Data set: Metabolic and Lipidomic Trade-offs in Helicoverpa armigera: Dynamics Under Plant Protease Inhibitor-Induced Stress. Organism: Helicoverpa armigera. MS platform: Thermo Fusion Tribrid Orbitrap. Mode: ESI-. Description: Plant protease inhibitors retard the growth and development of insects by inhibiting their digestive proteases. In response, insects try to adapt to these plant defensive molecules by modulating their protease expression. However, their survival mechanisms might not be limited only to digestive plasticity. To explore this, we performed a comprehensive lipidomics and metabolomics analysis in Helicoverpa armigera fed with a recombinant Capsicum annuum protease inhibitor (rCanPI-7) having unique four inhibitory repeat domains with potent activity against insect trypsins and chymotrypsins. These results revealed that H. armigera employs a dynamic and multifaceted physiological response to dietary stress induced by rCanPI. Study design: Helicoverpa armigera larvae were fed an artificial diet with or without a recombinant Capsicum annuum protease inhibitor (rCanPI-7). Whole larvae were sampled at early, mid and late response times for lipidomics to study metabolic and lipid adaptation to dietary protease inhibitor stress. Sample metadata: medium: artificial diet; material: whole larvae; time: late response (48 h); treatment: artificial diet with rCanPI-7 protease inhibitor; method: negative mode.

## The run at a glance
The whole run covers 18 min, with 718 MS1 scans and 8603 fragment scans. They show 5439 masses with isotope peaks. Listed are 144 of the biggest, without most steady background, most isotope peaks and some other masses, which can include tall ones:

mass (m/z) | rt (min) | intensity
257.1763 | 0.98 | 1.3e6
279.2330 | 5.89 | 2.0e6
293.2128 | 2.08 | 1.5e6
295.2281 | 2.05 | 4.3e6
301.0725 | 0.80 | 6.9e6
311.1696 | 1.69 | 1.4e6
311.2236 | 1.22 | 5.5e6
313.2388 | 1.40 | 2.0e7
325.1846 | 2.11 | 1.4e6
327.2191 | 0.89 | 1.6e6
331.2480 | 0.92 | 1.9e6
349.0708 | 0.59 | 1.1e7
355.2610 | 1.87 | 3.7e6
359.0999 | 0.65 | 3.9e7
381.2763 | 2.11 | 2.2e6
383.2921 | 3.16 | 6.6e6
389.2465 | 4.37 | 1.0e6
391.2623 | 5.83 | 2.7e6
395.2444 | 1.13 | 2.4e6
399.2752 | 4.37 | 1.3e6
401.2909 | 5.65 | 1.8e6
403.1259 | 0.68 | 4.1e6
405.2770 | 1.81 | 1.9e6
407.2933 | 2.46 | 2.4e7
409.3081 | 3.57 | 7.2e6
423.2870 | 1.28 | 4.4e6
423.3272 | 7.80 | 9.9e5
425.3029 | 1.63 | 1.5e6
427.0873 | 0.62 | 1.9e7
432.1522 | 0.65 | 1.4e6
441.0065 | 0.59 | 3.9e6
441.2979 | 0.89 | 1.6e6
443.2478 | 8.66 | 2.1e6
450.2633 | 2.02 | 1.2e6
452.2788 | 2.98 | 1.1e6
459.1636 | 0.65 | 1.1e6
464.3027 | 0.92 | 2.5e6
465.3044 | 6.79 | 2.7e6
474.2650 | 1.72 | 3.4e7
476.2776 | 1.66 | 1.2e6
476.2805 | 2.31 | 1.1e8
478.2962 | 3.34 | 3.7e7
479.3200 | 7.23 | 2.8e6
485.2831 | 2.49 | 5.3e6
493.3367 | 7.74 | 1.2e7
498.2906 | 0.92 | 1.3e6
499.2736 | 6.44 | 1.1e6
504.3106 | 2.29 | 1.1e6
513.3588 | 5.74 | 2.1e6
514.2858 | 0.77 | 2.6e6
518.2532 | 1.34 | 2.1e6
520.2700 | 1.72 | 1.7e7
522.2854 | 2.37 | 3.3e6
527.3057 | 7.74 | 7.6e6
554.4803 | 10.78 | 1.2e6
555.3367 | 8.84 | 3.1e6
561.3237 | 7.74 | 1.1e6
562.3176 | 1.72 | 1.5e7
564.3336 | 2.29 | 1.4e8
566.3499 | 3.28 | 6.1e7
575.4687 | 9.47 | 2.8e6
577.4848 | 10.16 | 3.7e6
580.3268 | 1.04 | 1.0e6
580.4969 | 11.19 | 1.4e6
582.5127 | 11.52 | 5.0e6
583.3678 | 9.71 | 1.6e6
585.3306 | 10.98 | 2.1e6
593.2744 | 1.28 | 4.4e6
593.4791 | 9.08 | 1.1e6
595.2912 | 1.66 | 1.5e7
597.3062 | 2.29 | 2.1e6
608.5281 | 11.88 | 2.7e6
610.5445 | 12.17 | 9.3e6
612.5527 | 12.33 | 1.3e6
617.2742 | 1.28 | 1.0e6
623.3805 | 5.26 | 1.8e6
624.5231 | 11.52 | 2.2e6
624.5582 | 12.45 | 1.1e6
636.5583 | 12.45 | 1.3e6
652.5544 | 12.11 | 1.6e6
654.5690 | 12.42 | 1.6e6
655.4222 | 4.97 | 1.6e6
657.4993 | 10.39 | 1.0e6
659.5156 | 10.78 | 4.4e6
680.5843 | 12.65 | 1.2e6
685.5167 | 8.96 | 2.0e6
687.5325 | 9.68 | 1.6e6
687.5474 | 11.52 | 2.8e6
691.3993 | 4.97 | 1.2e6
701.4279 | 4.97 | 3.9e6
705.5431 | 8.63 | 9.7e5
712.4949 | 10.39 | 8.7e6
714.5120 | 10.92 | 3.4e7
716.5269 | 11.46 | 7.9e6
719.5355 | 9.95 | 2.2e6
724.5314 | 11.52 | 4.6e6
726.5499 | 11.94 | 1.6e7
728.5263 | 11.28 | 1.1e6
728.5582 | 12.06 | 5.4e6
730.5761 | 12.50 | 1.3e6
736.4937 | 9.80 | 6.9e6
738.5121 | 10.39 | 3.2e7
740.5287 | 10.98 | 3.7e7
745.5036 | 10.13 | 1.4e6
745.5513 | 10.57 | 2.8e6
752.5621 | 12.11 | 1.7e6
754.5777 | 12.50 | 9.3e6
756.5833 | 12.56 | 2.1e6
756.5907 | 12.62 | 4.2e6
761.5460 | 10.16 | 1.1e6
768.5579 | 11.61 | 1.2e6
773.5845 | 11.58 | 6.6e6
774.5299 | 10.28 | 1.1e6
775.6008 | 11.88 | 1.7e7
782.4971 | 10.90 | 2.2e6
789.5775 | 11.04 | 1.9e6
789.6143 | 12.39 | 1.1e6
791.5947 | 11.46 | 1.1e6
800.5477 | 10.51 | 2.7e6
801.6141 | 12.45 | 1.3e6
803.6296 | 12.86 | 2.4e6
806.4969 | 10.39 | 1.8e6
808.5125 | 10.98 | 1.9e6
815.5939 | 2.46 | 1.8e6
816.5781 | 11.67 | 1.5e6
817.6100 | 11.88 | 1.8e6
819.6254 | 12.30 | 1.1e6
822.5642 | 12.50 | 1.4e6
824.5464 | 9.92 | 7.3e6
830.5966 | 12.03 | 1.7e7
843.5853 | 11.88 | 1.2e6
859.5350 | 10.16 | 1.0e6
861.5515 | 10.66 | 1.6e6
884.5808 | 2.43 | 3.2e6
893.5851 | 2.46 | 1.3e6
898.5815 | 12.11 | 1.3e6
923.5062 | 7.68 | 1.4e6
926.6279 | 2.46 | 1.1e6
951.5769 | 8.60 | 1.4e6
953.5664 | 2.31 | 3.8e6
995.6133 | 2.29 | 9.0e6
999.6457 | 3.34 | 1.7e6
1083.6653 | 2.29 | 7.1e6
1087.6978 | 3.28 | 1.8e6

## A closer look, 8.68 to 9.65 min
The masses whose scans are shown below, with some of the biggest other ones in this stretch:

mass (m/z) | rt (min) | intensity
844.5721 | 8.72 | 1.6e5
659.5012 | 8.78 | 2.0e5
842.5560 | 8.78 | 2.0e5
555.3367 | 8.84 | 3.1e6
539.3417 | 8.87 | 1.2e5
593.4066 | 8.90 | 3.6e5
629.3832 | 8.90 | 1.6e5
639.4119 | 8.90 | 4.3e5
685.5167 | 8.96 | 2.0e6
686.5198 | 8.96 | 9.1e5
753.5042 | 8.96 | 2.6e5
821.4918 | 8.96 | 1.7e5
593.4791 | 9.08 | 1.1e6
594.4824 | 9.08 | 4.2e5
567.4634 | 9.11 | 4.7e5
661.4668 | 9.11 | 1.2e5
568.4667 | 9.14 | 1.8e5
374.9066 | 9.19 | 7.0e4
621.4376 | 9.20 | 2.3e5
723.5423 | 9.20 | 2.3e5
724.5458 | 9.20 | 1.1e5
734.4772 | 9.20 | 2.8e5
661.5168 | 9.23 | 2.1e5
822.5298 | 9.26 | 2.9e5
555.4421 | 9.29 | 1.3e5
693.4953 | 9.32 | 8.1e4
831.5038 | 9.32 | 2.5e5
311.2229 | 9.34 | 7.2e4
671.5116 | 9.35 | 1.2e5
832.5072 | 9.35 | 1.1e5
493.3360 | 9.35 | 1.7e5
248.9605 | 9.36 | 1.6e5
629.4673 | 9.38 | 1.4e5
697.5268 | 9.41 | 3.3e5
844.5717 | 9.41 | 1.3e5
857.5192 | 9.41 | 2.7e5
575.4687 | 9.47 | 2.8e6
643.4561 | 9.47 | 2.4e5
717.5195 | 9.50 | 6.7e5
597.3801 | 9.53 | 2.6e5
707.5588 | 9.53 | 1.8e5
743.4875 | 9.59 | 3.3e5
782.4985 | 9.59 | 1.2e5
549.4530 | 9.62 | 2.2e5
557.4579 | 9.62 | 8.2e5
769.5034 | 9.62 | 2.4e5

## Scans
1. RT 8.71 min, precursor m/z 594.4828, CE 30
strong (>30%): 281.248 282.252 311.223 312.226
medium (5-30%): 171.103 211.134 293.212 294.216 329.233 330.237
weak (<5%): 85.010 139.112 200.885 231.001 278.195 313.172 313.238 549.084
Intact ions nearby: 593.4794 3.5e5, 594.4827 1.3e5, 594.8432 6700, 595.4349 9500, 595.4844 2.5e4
Likely formula C36H66O6 ([M-H]-, ion C36H65O6-). Likely class: Fatty Acyls. The selected precursor is its M+1 isotope peak.

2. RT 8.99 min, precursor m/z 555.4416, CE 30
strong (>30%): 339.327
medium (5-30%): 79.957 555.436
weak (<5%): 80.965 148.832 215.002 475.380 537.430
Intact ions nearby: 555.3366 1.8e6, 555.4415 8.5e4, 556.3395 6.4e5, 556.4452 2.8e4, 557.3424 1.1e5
Best ion formula, uncertain: C36H59O4-. Another ion of the same compound would help confirm this. The spectrum may be mixed.
Peaks: 555.436: C36H59O4- precursor; 339.327: C22H43O2-

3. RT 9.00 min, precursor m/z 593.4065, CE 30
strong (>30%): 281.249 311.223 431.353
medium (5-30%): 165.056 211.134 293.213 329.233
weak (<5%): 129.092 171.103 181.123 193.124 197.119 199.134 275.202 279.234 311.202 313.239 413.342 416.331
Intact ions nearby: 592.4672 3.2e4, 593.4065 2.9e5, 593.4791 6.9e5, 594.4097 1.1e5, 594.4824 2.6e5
Likely formula C34H58O8 ([M-H]-, ion C34H57O8-). The spectrum may be mixed.
Peaks: 431.353: C28H47O3-; 329.233: C18H33O5-; 311.223: C18H31O4-; 293.213: C18H29O3-; 281.249: C18H33O2-; 211.134: C12H19O3-; 165.056: C9H9O3-

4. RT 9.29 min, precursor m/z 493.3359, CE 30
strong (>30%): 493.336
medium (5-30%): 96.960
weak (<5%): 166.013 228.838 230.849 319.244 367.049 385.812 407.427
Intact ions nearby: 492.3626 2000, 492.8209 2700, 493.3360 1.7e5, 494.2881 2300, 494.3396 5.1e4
[M-H]- of C29H50O4S; probably beta-Sitosteryl sulfate, CCC(CCC(C)C1CCC2C3CC=C4CC(OS(=O)(=O)O)CCC4(C)C3CCC12C)C(C)C or a near isomer. Likely class: Steroids and steroid derivatives.
Peaks: 493.336: C29H49O4S- precursor; 96.960: HO4S-
Possible structures for C29H50O4S [M-H]- (probability): beta-Sitosteryl sulfate, CCC(CCC(C)C1CCC2C3CC=C4CC(OS(=O)(=O)O)CCC4(C)C3CCC12C)C(C)C (49%); CCC(CCC(C)C1CCC2C3=CCC4CC(OS(=O)(=O)O)CCC4(C)C3CCC21C)C(C)C (8%); CC(C)CCCC(C)C1CCC2(C)C3CC=C4CC(OS(=O)(=O)O)CCC4(C)C3(C)CCC12C (4%); CCC(CCC(C)C1CCC2C3C=CC4CC(OS(=O)(=O)O)CCC4(C)C3CCC12C)C(C)C (4%); something else (35%)

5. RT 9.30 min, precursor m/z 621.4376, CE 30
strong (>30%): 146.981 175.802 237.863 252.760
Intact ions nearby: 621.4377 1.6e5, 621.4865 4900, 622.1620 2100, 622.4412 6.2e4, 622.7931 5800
Best ion formula, uncertain: C36H61O8-. A better scan would help confirm this. Some main peaks are unassigned, so the spectrum may be mixed.

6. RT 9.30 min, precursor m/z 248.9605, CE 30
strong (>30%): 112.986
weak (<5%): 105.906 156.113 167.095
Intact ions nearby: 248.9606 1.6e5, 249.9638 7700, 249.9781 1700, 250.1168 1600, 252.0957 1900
Likely inorganic or metal-containing ion.

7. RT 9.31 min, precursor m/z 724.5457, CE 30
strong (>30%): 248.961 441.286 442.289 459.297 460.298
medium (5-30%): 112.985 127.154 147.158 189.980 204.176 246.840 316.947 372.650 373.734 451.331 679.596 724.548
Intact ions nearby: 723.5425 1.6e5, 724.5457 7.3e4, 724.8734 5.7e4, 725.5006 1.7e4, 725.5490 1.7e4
Best ion formula, uncertain: C42H75O9-. The selected precursor is its M+1 isotope peak.

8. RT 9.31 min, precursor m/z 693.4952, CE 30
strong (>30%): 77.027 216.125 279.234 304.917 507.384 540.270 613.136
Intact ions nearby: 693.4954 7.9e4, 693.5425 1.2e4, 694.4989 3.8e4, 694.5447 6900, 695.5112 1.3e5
Best ion formula, uncertain: C38H70NaO9-. Another ion of the same compound would help confirm this.

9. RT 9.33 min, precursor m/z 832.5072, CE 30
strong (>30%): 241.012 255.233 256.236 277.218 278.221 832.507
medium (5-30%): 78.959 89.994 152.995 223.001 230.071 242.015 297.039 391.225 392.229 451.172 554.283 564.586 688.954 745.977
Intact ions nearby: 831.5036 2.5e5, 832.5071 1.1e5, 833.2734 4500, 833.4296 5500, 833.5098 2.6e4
[M-H]- of PI 34:3, C43H77O13P. The selected precursor is its M+1 isotope peak.

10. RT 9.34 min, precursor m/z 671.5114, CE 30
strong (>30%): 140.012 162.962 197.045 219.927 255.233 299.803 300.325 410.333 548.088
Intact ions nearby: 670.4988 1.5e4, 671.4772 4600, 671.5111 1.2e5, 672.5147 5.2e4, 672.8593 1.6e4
Best ion formula, uncertain: C38H71O9-. A better scan would help confirm this. Some main peaks are unassigned, so the spectrum may be mixed.

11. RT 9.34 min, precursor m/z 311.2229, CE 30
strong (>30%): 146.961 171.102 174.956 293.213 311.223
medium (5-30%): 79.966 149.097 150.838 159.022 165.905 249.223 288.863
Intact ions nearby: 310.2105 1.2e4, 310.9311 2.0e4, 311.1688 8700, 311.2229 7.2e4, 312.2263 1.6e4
Best ion formula, uncertain: C18H31O4-.

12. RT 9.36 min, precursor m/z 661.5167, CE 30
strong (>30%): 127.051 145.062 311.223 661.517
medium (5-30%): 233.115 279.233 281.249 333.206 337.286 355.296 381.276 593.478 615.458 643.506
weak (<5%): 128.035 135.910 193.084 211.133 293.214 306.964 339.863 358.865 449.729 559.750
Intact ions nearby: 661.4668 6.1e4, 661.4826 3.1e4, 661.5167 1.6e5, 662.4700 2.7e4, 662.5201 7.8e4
Best ion formula, uncertain: C39H69N2O6-.
Peaks: 661.517: C39H69N2O6- precursor; 643.506: C39H67N2O5-; 593.478: C36H65O6-; 381.276: C21H37N2O4-; 355.296: C20H39N2O3-; 337.286: C20H37N2O2-; 333.206: C20H29O4-; 311.223: C18H31O4-; 293.214: C18H29O3-; 281.249: C18H33O2-; 279.233: C18H31O2-; 233.115: C9H17N2O5-; 211.133: C12H19O3-; 193.084: C6H13N2O5-; 145.062: C5H9N2O3-; 128.035: C5H6NO3-; 127.051: C5H7N2O2-
Possible structures for C39H70N2O6 [M-H]- (probability): CCCCCC=CCC=CCCCCCCCC(=O)OC(CCCCCCCC)CCCCCCC(=O)NC(CCC(N)=O)C(=O)O (in silico) (9%); CCCCCC=CCC=CCCCCCCCC(=O)OC(CCCCCCC)CCCCCCCC(=O)NC(CCC(N)=O)C(=O)O (in silico) (3%); something else (88%)

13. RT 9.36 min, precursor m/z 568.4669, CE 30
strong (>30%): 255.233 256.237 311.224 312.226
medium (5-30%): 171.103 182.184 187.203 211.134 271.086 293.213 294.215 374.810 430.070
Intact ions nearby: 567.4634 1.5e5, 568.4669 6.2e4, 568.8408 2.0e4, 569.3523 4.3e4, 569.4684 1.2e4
Ion formula C34H63O6-; adduct and structure open. The selected precursor is its M+1 isotope peak.

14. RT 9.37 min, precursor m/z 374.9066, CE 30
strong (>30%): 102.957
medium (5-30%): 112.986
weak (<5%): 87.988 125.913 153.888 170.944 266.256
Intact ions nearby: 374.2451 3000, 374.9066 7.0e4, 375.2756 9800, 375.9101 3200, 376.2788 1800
Likely salt cluster ion: C5H5O10ClNa5-.

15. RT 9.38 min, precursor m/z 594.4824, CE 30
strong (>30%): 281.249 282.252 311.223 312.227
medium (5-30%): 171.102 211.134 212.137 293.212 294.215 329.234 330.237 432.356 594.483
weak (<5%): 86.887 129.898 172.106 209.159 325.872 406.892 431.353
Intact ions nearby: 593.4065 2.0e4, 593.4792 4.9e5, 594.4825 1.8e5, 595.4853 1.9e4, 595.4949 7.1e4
Ion formula C36H65O6-; adduct and structure open. Likely class: Fatty Acyls. The selected precursor is its M+1 isotope peak.

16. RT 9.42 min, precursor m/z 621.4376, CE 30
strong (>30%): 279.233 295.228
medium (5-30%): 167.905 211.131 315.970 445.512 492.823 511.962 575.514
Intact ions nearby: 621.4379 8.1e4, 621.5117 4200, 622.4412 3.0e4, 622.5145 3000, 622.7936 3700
Best ion formula, uncertain: C36H61O8-.
Peaks: 295.228: C18H31O3-; 279.233: C18H31O2-
Possible structures (probability): Daucosterol, CCC(CCC(C)C1CCC2C3CC=C4CC(OC5OC(CO)C(O)C(O)C5O)CCC4(C)C3CCC12C)C(C)C as [M+HCOO]- (35%); C=CCCCCCCCC(=O)OCCCC(=O)OC(CC=CCCCCCCCC(=O)OCCCC(=O)O)CCCCCC as [M-H]- (3%); something else (62%)

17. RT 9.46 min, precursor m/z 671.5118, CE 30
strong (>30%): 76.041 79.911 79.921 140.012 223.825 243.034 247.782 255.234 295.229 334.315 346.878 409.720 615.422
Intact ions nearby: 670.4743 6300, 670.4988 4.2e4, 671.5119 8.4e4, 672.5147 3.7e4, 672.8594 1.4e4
Best ion formula, uncertain: C38H71O9-. A better scan would help confirm this. Some main peaks are unassigned, so the spectrum may be mixed.

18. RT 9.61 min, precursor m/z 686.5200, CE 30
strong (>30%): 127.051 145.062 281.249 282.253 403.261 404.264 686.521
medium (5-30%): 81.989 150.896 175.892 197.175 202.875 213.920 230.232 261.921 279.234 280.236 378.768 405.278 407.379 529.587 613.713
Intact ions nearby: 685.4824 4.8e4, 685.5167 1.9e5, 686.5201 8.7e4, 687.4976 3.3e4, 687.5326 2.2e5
Likely formula C41H70N2O6 ([M-H]-, ion C41H69N2O6-). The selected precursor is its M+1 isotope peak.

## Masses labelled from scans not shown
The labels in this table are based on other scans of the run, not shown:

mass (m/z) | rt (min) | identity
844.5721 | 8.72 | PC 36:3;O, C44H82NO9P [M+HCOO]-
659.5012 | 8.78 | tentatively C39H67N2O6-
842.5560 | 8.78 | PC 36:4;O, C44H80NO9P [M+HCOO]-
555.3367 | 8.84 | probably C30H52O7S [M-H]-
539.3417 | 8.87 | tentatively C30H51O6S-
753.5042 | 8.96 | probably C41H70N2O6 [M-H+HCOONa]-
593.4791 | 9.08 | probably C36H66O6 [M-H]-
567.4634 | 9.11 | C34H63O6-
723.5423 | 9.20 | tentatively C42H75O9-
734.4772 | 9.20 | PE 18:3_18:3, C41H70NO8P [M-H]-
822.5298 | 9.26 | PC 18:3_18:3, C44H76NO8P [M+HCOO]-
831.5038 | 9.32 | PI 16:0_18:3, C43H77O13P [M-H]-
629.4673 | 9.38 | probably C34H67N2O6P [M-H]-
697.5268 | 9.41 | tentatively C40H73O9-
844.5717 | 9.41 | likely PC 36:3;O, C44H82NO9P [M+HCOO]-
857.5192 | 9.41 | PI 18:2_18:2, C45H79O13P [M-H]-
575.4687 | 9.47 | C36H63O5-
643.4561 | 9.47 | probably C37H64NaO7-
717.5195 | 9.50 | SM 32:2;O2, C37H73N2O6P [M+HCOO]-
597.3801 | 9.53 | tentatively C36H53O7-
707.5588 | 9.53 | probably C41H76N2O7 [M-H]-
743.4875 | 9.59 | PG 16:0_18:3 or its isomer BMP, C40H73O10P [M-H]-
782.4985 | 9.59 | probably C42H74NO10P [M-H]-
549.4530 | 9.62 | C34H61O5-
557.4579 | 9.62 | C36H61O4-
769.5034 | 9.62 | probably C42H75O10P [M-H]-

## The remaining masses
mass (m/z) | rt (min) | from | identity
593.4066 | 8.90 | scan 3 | probably C34H58O8 [M-H]- (the spectrum may be mixed)
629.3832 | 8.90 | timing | probably [M+Cl]- of the molecule that gives 593.4066 (C34H58O8)
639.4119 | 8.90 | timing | probably [M+HCOO]- of the molecule that gives 593.4066 (C34H58O8)
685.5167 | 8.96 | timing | probably [M-H]- of the molecule that gives 753.5042 (C41H70N2O6)
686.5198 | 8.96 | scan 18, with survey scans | probably an isotope peak of 685.5167
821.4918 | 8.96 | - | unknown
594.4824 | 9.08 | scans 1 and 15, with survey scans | probably an isotope peak of 593.4791
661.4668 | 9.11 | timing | probably [M-H+HCOONa]- of the molecule that gives 593.4791 (C36H66O6)
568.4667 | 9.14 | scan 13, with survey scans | probably an isotope peak of 567.4634
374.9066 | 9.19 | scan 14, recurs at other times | probably a salt cluster ion (perhaps background, or a peak's tail)
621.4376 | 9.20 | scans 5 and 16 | tentatively C36H61O8- (the spectrum may be mixed)
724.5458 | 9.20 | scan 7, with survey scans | probably an isotope peak of 723.5423
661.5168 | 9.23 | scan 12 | tentatively C39H69N2O6-
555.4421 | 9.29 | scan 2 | tentatively C36H59O4- (the spectrum may be mixed)
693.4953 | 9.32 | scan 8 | tentatively C38H70NaO9-
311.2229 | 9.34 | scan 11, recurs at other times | tentatively C18H31O4- (perhaps background, or a peak's tail)
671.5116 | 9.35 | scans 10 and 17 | tentatively C38H71O9- (the spectrum may be mixed)
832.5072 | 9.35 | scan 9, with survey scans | probably an isotope peak of 831.5038
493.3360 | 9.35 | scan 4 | likely beta-Sitosteryl sulfate or an isomer, C29H50O4S [M-H]-
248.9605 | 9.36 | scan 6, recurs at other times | probably an inorganic or metal-containing ion (perhaps background, or a peak's tail)

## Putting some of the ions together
- At 8.90 min, 3 masses probably come from one molecule, C34H58O8: 593.4066 [M-H]-, 639.4119 [M+HCOO]- and 629.3832 [M+Cl]-.
- At 8.96 min, 2 masses probably come from one molecule, C41H70N2O6: 753.5042 [M-H+HCOONa]- and 685.5167 [M-H]-.
- At 9.08 min, 2 masses probably come from one molecule, C36H66O6: 593.4791 [M-H]- and 661.4668 [M-H+HCOONa]-.